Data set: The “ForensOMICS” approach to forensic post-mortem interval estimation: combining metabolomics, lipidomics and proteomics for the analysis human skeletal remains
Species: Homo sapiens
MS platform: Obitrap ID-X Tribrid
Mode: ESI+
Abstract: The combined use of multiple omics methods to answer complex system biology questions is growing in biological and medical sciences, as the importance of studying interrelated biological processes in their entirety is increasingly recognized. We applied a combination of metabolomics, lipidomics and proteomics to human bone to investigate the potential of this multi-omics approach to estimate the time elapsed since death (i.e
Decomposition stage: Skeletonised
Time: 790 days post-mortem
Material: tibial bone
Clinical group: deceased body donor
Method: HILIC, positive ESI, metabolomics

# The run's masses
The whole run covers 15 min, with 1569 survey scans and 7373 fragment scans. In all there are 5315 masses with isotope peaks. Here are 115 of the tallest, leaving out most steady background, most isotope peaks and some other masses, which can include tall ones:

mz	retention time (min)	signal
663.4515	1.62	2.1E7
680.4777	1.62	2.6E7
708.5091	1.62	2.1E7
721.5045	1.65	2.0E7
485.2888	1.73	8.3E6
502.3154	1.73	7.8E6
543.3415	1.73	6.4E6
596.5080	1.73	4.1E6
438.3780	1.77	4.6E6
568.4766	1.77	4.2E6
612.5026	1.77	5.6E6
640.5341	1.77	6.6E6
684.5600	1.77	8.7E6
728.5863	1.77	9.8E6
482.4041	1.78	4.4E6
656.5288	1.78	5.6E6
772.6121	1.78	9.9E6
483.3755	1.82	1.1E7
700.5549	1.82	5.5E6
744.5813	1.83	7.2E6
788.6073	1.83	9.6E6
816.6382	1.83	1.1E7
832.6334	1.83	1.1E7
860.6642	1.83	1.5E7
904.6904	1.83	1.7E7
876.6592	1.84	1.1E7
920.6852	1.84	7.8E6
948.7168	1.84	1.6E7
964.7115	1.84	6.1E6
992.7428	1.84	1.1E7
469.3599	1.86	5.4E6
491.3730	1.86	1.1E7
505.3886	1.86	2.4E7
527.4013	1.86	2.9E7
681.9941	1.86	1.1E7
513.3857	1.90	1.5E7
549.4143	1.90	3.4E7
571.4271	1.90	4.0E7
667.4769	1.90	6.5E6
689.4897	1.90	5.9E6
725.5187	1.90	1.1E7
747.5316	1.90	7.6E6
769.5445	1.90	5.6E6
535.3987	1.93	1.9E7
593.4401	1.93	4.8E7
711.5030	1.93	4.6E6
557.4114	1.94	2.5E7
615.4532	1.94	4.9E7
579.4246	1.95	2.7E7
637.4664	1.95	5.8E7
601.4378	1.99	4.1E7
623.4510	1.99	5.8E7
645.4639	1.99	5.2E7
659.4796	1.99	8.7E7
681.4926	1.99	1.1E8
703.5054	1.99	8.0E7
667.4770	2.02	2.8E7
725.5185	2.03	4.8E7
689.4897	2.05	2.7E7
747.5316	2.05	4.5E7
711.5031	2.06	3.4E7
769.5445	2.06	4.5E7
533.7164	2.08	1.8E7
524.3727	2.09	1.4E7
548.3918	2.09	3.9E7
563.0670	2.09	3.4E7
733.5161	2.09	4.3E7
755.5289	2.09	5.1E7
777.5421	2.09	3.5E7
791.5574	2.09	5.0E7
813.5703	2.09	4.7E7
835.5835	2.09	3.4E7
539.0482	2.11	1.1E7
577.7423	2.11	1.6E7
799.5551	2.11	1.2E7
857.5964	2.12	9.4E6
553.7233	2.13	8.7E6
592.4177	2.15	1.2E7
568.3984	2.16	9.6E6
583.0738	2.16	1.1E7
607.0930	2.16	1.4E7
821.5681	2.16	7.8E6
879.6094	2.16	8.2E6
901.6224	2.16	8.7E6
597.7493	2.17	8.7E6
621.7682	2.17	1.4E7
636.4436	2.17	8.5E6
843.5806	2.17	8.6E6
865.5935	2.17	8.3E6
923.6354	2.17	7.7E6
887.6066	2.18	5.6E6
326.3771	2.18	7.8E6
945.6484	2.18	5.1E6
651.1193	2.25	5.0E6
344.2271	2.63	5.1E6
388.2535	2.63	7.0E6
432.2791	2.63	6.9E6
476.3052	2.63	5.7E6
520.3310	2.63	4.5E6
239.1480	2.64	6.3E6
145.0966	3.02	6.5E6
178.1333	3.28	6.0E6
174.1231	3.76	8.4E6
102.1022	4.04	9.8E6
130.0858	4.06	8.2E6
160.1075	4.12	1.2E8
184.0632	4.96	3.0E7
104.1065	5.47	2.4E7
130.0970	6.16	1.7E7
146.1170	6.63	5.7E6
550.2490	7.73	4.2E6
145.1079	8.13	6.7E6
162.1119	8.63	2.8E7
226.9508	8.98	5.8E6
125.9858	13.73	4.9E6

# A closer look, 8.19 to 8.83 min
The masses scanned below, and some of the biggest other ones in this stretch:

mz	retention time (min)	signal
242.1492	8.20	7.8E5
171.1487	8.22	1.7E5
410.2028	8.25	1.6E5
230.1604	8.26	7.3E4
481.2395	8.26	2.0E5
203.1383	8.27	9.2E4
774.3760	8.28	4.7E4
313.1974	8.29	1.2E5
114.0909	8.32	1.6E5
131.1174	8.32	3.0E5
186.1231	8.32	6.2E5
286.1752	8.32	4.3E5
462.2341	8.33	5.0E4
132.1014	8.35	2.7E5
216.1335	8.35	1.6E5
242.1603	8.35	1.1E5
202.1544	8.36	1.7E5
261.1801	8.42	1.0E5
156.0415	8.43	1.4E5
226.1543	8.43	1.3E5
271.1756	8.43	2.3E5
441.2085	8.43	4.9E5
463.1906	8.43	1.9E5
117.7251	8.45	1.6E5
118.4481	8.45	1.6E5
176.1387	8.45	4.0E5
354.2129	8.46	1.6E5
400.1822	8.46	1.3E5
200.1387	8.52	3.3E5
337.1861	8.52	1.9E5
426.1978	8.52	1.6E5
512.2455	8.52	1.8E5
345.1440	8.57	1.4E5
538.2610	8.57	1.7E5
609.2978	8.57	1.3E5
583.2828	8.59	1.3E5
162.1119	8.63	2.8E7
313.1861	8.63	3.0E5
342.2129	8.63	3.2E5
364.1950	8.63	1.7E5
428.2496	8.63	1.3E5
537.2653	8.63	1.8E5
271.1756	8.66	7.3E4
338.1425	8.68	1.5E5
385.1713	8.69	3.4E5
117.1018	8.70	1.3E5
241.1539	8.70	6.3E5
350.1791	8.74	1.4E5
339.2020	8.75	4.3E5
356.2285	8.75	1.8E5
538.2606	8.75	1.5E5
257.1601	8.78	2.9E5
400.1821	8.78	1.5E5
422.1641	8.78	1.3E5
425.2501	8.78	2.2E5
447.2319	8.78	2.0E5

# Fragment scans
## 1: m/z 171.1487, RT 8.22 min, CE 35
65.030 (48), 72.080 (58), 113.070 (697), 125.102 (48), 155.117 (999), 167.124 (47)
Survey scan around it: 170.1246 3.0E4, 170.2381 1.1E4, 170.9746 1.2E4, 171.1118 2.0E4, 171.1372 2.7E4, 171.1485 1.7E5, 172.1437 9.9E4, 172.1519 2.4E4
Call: The ion is C9H19N2O+.
Fragment ions: 155.117 C8H15N2O+ (loss of CH4) | 113.070 C5H9N2O+ (loss of C4H10) | 72.080 C4H10N+ (loss of C5H9NO)

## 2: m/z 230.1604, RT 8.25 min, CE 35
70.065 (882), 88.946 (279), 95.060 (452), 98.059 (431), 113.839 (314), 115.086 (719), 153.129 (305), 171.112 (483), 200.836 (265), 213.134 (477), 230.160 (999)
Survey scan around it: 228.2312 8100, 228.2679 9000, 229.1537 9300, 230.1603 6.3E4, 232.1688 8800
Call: C9H20N5O2+; most likely C9H19N5O2 as [M+H]+. No structure assigned. Class: Carboxylic acids and derivatives.
Fragment ions: 230.160 C9H20N5O2+ precursor | 213.134 C9H17N4O2+ (loss of NH3) | 171.112 C8H15N2O2+ (loss of CH5N3) | 115.086 C5H11N2O+ | 98.059 C5H8NO+ | 95.060 C5H7N2+ | 70.065 C4H8N+
Chance of each structure for C9H19N5O2 [M+H]+: 2-amino-5-(diaminomethylideneamino)-N-propanoylpentanamide, CCC(=O)NC(=O)C(N)CCCN=C(N)N: 0.30 | CCC(=O)NC(CCCN=C(N)N)C(N)=O (in silico): 0.07 | CC(=O)CNC(=O)C(N)CCCN=C(N)N: 0.03 | something else: 0.60

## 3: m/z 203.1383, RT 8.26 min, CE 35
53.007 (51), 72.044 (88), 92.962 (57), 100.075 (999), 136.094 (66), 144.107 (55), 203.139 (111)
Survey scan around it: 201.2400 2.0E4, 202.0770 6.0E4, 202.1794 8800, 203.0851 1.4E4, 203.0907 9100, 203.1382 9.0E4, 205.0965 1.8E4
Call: The ion is C9H19N2O3+.
Fragment ions: 203.139 C9H19N2O3+ precursor | 100.075 C5H10NO+ | 72.044 C3H6NO+
Chance of each structure for C9H18N2O3 [M+H]+: N-Acetylisoputreanine, CC(=O)NCCCNCCCC(=O)O: 0.11 | something else: 0.89

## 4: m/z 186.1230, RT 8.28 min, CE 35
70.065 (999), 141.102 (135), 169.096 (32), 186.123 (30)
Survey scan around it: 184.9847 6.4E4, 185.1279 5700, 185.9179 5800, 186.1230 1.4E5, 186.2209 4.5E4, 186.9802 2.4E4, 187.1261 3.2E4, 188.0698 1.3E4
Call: The ion is C8H16N3O2+. Class: Carboxylic acids and derivatives.
Fragment ions: 186.123 C8H16N3O2+ precursor | 141.102 C7H13N2O+ (loss of CH3NO) | 70.065 C4H8N+

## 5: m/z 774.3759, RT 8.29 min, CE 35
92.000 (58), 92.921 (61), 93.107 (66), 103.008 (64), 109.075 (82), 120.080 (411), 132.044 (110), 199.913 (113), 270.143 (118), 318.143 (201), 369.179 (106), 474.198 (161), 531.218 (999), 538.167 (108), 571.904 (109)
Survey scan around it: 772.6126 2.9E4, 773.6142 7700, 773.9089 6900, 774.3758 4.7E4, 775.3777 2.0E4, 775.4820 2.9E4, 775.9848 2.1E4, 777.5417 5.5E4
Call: Unknown.

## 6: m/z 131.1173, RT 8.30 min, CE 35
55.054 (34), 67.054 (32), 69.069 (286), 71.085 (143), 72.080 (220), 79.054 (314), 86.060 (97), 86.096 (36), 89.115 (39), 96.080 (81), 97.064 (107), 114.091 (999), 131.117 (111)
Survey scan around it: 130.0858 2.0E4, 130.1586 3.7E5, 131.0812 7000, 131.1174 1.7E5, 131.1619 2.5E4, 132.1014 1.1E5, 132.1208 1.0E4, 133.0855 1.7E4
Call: The ion is C6H15N2O+.
Fragment ions: 131.117 C6H15N2O+ precursor | 114.091 C6H12NO+ (loss of NH3) | 96.080 C6H10N+ (loss of H2O + NH3) | 86.060 C4H8NO+ (loss of C2H7N) | 72.080 C4H10N+ (loss of C2H5NO) | 71.085 C5H11+ (loss of CH4N2O) | 69.069 C5H9+ (loss of CH6N2O)

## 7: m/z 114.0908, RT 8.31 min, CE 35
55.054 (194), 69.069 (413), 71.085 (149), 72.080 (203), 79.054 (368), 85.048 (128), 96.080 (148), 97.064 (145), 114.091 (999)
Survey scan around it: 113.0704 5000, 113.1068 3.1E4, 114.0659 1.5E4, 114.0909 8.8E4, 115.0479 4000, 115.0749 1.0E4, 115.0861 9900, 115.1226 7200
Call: Elutes with scan 6, whose fragments include this mass, so it may be a piece broken off in the ion source. From this scan alone: The ion is C6H12NO+.
Fragment ions: 114.091 C6H12NO+ precursor | 97.064 C6H9O+ (loss of NH3) | 96.080 C6H10N+ (loss of H2O) | 79.054 C6H7+ (loss of H2O + NH3) | 72.080 C4H10N+ (loss of C2H2O) | 71.085 C5H11+ (loss of HNCO) | 69.069 C5H9+ (loss of CH3NO) | 55.054 C4H7+ (loss of C2H5NO)

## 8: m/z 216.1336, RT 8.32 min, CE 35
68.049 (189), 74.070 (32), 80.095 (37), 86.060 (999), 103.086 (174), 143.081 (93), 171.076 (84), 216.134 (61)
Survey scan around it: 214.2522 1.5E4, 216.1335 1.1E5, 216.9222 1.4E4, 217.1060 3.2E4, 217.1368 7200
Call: C9H18N3O3+; most likely C9H17N3O3 as [M+H]+. No structure assigned. Class: Carboxylic acids and derivatives.
Fragment ions: 216.134 C9H18N3O3+ precursor | 171.076 C7H11N2O3+ (loss of C2H7N) | 143.081 C6H11N2O2+ (loss of C3H7NO) | 103.086 C4H11N2O+ | 86.060 C4H8NO+ | 68.049 C4H6N+
Chance of each structure for C9H17N3O3 [M+H]+: CCNC(=O)CNC(=O)C1CC(O)CN1: 0.43 | CN(C)C(=O)CNC(=O)C1CC(O)CN1: 0.36 | something else: 0.21

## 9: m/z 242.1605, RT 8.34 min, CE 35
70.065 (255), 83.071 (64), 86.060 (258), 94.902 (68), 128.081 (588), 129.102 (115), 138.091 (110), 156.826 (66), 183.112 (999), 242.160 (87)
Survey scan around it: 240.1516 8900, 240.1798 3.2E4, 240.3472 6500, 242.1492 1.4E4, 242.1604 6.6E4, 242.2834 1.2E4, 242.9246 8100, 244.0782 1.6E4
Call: C10H20N5O2+; most likely C10H19N5O2 as [M+H]+. No structure assigned. Class: Carboxylic acids and derivatives.
Fragment ions: 242.160 C10H20N5O2+ precursor | 183.112 C9H15N2O2+ (loss of CH5N3) | 138.091 C8H12NO+ | 129.102 C6H13N2O+ | 128.081 C5H10N3O+ | 86.060 C4H8NO+ | 70.065 C4H8N+
Chance of each structure for C10H19N5O2 [M+H]+: NC(=O)C1CCCN1C(=O)CCCN=C(N)N (in silico): 0.15 | NC(N)=NCCCC(=O)NC(=O)C1CCCN1 (in silico): 0.04 | NC(N)=NCCCC(=O)NC1CCCNC1=O (in silico): 0.03 | something else: 0.78

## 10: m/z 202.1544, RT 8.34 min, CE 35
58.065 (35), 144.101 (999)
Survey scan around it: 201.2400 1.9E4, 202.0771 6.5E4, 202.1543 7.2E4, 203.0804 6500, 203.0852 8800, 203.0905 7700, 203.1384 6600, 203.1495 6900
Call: The ion is C9H20N3O2+.
Fragment ions: 144.101 C7H14NO2+ (loss of C2H6N2)

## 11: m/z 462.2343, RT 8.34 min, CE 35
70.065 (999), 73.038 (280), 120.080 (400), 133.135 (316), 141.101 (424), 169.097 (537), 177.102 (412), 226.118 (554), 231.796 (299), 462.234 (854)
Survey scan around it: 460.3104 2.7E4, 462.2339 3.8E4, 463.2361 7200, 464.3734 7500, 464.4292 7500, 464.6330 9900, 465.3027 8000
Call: The ion is C22H32N5O6+. Class: Polypeptides.
Fragment ions: 462.234 C22H32N5O6+ precursor | 226.118 C10H16N3O3+ | 177.102 C10H13N2O+ | 169.097 C8H13N2O2+ | 141.101 C7H13N2O+ | 120.080 C8H10N+ | 70.065 C4H8N+

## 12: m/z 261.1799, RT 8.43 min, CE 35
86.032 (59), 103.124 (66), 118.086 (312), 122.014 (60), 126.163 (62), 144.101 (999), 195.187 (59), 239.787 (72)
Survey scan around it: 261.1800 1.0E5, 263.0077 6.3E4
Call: The ion is C12H25N2O4+.
Fragment ions: 144.101 C7H14NO2+ | 118.086 C5H12NO2+

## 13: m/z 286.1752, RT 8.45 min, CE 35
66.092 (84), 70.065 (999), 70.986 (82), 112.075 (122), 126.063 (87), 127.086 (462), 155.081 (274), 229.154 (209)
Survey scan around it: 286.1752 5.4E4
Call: C13H24N3O4+; most likely C13H23N3O4 as [M+H]+. No structure assigned.
Fragment ions: 229.154 C11H21N2O3+ (loss of C2H3NO) | 155.081 C7H11N2O2+ | 127.086 C6H11N2O+ | 112.075 C6H10NO+ | 70.065 C4H8N+
Chance of each structure for C13H23N3O4 [M+H]+: Gly-Pro-Ile, CCC(C)C(NC(=O)C1CCCN1C(=O)CN)C(=O)O: 0.15 | Gly-Pro-Leu, CC(C)CC(NC(=O)C1CCCN1C(=O)CN)C(=O)O: 0.10 | something else: 0.75

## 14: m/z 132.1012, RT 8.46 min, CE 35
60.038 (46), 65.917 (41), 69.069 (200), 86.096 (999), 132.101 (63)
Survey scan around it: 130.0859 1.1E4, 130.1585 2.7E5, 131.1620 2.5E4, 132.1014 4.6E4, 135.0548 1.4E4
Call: C6H14NO2+; most likely C6H13NO2 as [M+H]+. No structure assigned. Class: Carboxylic acids and derivatives.
Fragment ions: 132.101 C6H14NO2+ precursor | 86.096 C5H12N+ (loss of CH2O2) | 69.069 C5H9+ (loss of CH5NO2)
Chance of each structure for C6H13NO2 [M+H]+: Isoleucine, CCC(C)C(N)C(=O)O: 0.15 | Leucine, CC(C)CC(N)C(=O)O: 0.08 | something else: 0.77

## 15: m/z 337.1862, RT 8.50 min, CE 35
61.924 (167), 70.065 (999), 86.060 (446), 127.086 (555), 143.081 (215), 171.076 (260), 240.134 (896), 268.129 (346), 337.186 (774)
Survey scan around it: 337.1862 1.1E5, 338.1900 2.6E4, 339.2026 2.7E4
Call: C16H25N4O4+; most likely C16H24N4O4 as [M+H]+. No structure assigned.
Fragment ions: 337.186 C16H25N4O4+ precursor | 268.129 C12H18N3O4+ (loss of C4H7N) | 240.134 C11H18N3O3+ (loss of C5H7NO) | 171.076 C7H11N2O3+ | 143.081 C6H11N2O2+ | 127.086 C6H11N2O+ | 86.060 C4H8NO+ | 70.065 C4H8N+

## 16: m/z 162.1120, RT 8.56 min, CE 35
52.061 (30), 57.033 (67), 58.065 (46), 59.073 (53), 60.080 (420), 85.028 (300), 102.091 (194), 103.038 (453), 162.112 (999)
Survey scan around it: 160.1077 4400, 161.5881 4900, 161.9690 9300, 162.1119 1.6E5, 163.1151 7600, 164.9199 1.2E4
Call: The ion is C7H16NO3+. Class: Organonitrogen compounds.
Fragment ions: 162.112 C7H16NO3+ precursor | 103.038 C4H7O3+ (loss of C3H9N) | 102.091 C5H12NO+ (loss of C2H4O2) | 85.028 C4H5O2+ | 60.080 C3H10N+ | 58.065 C3H8N+ | 57.033 C3H5O+

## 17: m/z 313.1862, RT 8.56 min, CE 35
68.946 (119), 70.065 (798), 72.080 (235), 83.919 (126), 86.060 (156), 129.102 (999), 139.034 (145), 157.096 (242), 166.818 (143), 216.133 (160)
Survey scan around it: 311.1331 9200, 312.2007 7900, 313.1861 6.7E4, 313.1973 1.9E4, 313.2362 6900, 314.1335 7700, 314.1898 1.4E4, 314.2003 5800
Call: C14H25N4O4+; most likely C14H24N4O4 as [M+H]+. No structure assigned.
Fragment ions: 216.133 C9H18N3O3+ (loss of C5H7NO) | 157.096 C7H13N2O2+ | 129.102 C6H13N2O+ | 86.060 C4H8NO+ | 72.080 C4H10N+ | 70.065 C4H8N+

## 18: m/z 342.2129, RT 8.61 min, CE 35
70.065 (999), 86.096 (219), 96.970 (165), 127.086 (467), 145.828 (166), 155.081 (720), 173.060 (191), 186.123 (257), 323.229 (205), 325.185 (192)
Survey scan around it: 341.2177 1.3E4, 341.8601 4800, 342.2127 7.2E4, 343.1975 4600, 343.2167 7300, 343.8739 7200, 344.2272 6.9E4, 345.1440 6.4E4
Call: C15H28N5O4+; most likely C15H27N5O4 as [M+H]+. No structure assigned. Class: Polypeptides.
Fragment ions: 325.185 C15H25N4O4+ (loss of NH3) | 186.123 C8H16N3O2+ | 155.081 C7H11N2O2+ | 127.086 C6H11N2O+ | 86.096 C5H12N+ | 70.065 C4H8N+

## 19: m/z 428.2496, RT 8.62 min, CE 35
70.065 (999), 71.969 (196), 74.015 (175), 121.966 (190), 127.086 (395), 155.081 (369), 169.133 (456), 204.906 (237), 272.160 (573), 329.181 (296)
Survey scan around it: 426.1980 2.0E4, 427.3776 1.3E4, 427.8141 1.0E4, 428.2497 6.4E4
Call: C19H34N5O6+; most likely C19H33N5O6 as [M+H]+. No structure assigned.
Fragment ions: 329.181 C14H25N4O5+ (loss of C5H9NO) | 272.160 C12H22N3O4+ | 169.133 C9H17N2O+ | 155.081 C7H11N2O2+ | 127.086 C6H11N2O+ | 70.065 C4H8N+
Chance of each structure for C19H33N5O6 [M+H]+: CC(C)C(N)C(=O)NCC(=O)N1CCCC1C(=O)NC(C(=O)NCC(=O)O)C(C)C (in silico): 0.15 | CC(C)C(N)C(=O)N1CCCC1C(=O)NCC(=O)NC(C(=O)NCC(=O)O)C(C)C: 0.10 | something else: 0.75

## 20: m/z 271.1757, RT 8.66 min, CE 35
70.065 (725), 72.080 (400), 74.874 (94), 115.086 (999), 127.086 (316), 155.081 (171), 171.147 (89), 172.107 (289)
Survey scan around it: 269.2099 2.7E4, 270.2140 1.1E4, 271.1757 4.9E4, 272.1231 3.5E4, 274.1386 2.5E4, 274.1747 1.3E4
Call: C12H23N4O3+; most likely C12H22N4O3 as [M+H]+. No structure assigned. Class: Polypeptides.
Fragment ions: 172.107 C7H14N3O2+ (loss of C5H9NO) | 171.147 C9H19N2O+ | 155.081 C7H11N2O2+ | 127.086 C6H11N2O+ | 115.086 C5H11N2O+ | 72.080 C4H10N+ | 70.065 C4H8N+
Chance of each structure for C12H22N4O3 [M+H]+: CC(C)C(N)C(=O)NCC(=O)N1CCCC1C(N)=O (in silico): 0.21 | something else: 0.79

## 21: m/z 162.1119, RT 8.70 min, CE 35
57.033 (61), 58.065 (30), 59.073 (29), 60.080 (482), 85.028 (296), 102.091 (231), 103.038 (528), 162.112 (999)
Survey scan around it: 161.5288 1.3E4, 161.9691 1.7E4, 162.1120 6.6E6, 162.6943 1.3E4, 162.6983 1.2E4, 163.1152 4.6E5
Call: The ion is C7H16NO3+. Class: Organonitrogen compounds.
Fragment ions: 162.112 C7H16NO3+ precursor | 103.038 C4H7O3+ (loss of C3H9N) | 102.091 C5H12NO+ (loss of C2H4O2) | 85.028 C4H5O2+ | 60.080 C3H10N+ | 58.065 C3H8N+ | 57.033 C3H5O+

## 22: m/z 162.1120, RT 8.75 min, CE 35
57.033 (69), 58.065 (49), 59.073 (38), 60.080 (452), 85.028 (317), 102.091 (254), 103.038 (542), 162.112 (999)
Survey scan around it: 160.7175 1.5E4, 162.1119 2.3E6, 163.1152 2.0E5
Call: The ion is C7H16NO3+.
Fragment ions: 162.112 C7H16NO3+ precursor | 103.038 C4H7O3+ (loss of C3H9N) | 102.091 C5H12NO+ (loss of C2H4O2) | 85.028 C4H5O2+ | 60.080 C3H10N+ | 58.065 C3H8N+ | 57.033 C3H5O+

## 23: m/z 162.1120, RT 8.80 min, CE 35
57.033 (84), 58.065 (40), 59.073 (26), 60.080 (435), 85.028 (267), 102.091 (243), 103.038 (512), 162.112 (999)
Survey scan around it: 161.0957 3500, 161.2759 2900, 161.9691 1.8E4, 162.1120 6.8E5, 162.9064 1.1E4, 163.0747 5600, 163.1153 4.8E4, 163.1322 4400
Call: The ion is C7H16NO3+. Class: Organonitrogen compounds.
Fragment ions: 162.112 C7H16NO3+ precursor | 103.038 C4H7O3+ (loss of C3H9N) | 102.091 C5H12NO+ (loss of C2H4O2) | 85.028 C4H5O2+ | 60.080 C3H10N+ | 58.065 C3H8N+ | 57.033 C3H5O+

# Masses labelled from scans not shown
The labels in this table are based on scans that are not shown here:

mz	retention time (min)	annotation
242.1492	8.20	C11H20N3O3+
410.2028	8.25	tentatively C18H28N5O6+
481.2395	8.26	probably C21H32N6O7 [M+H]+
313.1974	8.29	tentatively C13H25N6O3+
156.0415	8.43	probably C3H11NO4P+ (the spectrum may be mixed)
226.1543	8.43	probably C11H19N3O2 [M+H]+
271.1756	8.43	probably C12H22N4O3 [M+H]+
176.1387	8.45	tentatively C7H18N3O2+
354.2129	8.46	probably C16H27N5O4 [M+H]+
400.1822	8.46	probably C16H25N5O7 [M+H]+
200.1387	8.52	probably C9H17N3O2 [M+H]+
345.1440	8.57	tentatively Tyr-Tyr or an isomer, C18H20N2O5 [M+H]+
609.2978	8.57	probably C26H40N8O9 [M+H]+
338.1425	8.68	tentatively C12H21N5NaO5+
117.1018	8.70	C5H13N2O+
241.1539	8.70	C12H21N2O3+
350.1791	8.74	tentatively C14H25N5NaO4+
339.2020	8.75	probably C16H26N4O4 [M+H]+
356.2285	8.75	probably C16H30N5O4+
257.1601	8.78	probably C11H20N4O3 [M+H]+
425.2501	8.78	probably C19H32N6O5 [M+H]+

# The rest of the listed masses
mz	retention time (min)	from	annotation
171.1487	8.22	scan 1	C9H19N2O+
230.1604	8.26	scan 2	probably C9H19N5O2 [M+H]+
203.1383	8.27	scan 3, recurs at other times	C9H19N2O3+ (perhaps background, or a peak's tail)
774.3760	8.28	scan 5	no label
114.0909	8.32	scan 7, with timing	C6H12NO+, probably an in-source fragment of the molecule that gives 131.1174 (C6H15N2O+)
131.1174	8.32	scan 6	C6H15N2O+
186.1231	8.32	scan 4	C8H16N3O2+
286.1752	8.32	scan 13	probably C13H23N3O4 [M+H]+
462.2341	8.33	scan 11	C22H32N5O6+
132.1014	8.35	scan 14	probably C6H13NO2 [M+H]+
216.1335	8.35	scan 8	probably C9H17N3O3 [M+H]+
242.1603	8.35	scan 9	probably C10H19N5O2 [M+H]+
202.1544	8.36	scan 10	C9H20N3O2+
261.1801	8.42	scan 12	C12H25N2O4+
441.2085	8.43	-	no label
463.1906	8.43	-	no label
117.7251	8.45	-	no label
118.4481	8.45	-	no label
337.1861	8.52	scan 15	probably C16H24N4O4 [M+H]+
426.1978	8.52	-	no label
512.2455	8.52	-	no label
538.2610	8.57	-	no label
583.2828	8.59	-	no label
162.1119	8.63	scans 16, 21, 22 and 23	C7H16NO3+
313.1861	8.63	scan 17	probably C14H24N4O4 [M+H]+
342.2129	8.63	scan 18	probably C15H27N5O4 [M+H]+
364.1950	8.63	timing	probably [M+Na]+ of the molecule that gives 342.2129 (C15H27N5O4)
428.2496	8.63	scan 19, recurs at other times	probably C19H33N5O6 [M+H]+ (perhaps background, or a peak's tail)
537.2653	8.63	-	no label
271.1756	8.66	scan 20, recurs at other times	probably C12H22N4O3 [M+H]+ (perhaps background, or a peak's tail)
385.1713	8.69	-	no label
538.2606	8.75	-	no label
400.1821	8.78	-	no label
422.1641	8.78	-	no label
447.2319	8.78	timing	probably [M+Na]+ of the molecule that gives 425.2501 (C19H32N6O5)

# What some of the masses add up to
- At 8.63 min, 2 masses probably come from one molecule, C15H27N5O4: 342.2129 [M+H]+ and 364.1950 [M+Na]+.
- At 8.78 min, 2 masses probably come from one molecule, C19H32N6O5: 425.2501 [M+H]+ and 447.2319 [M+Na]+.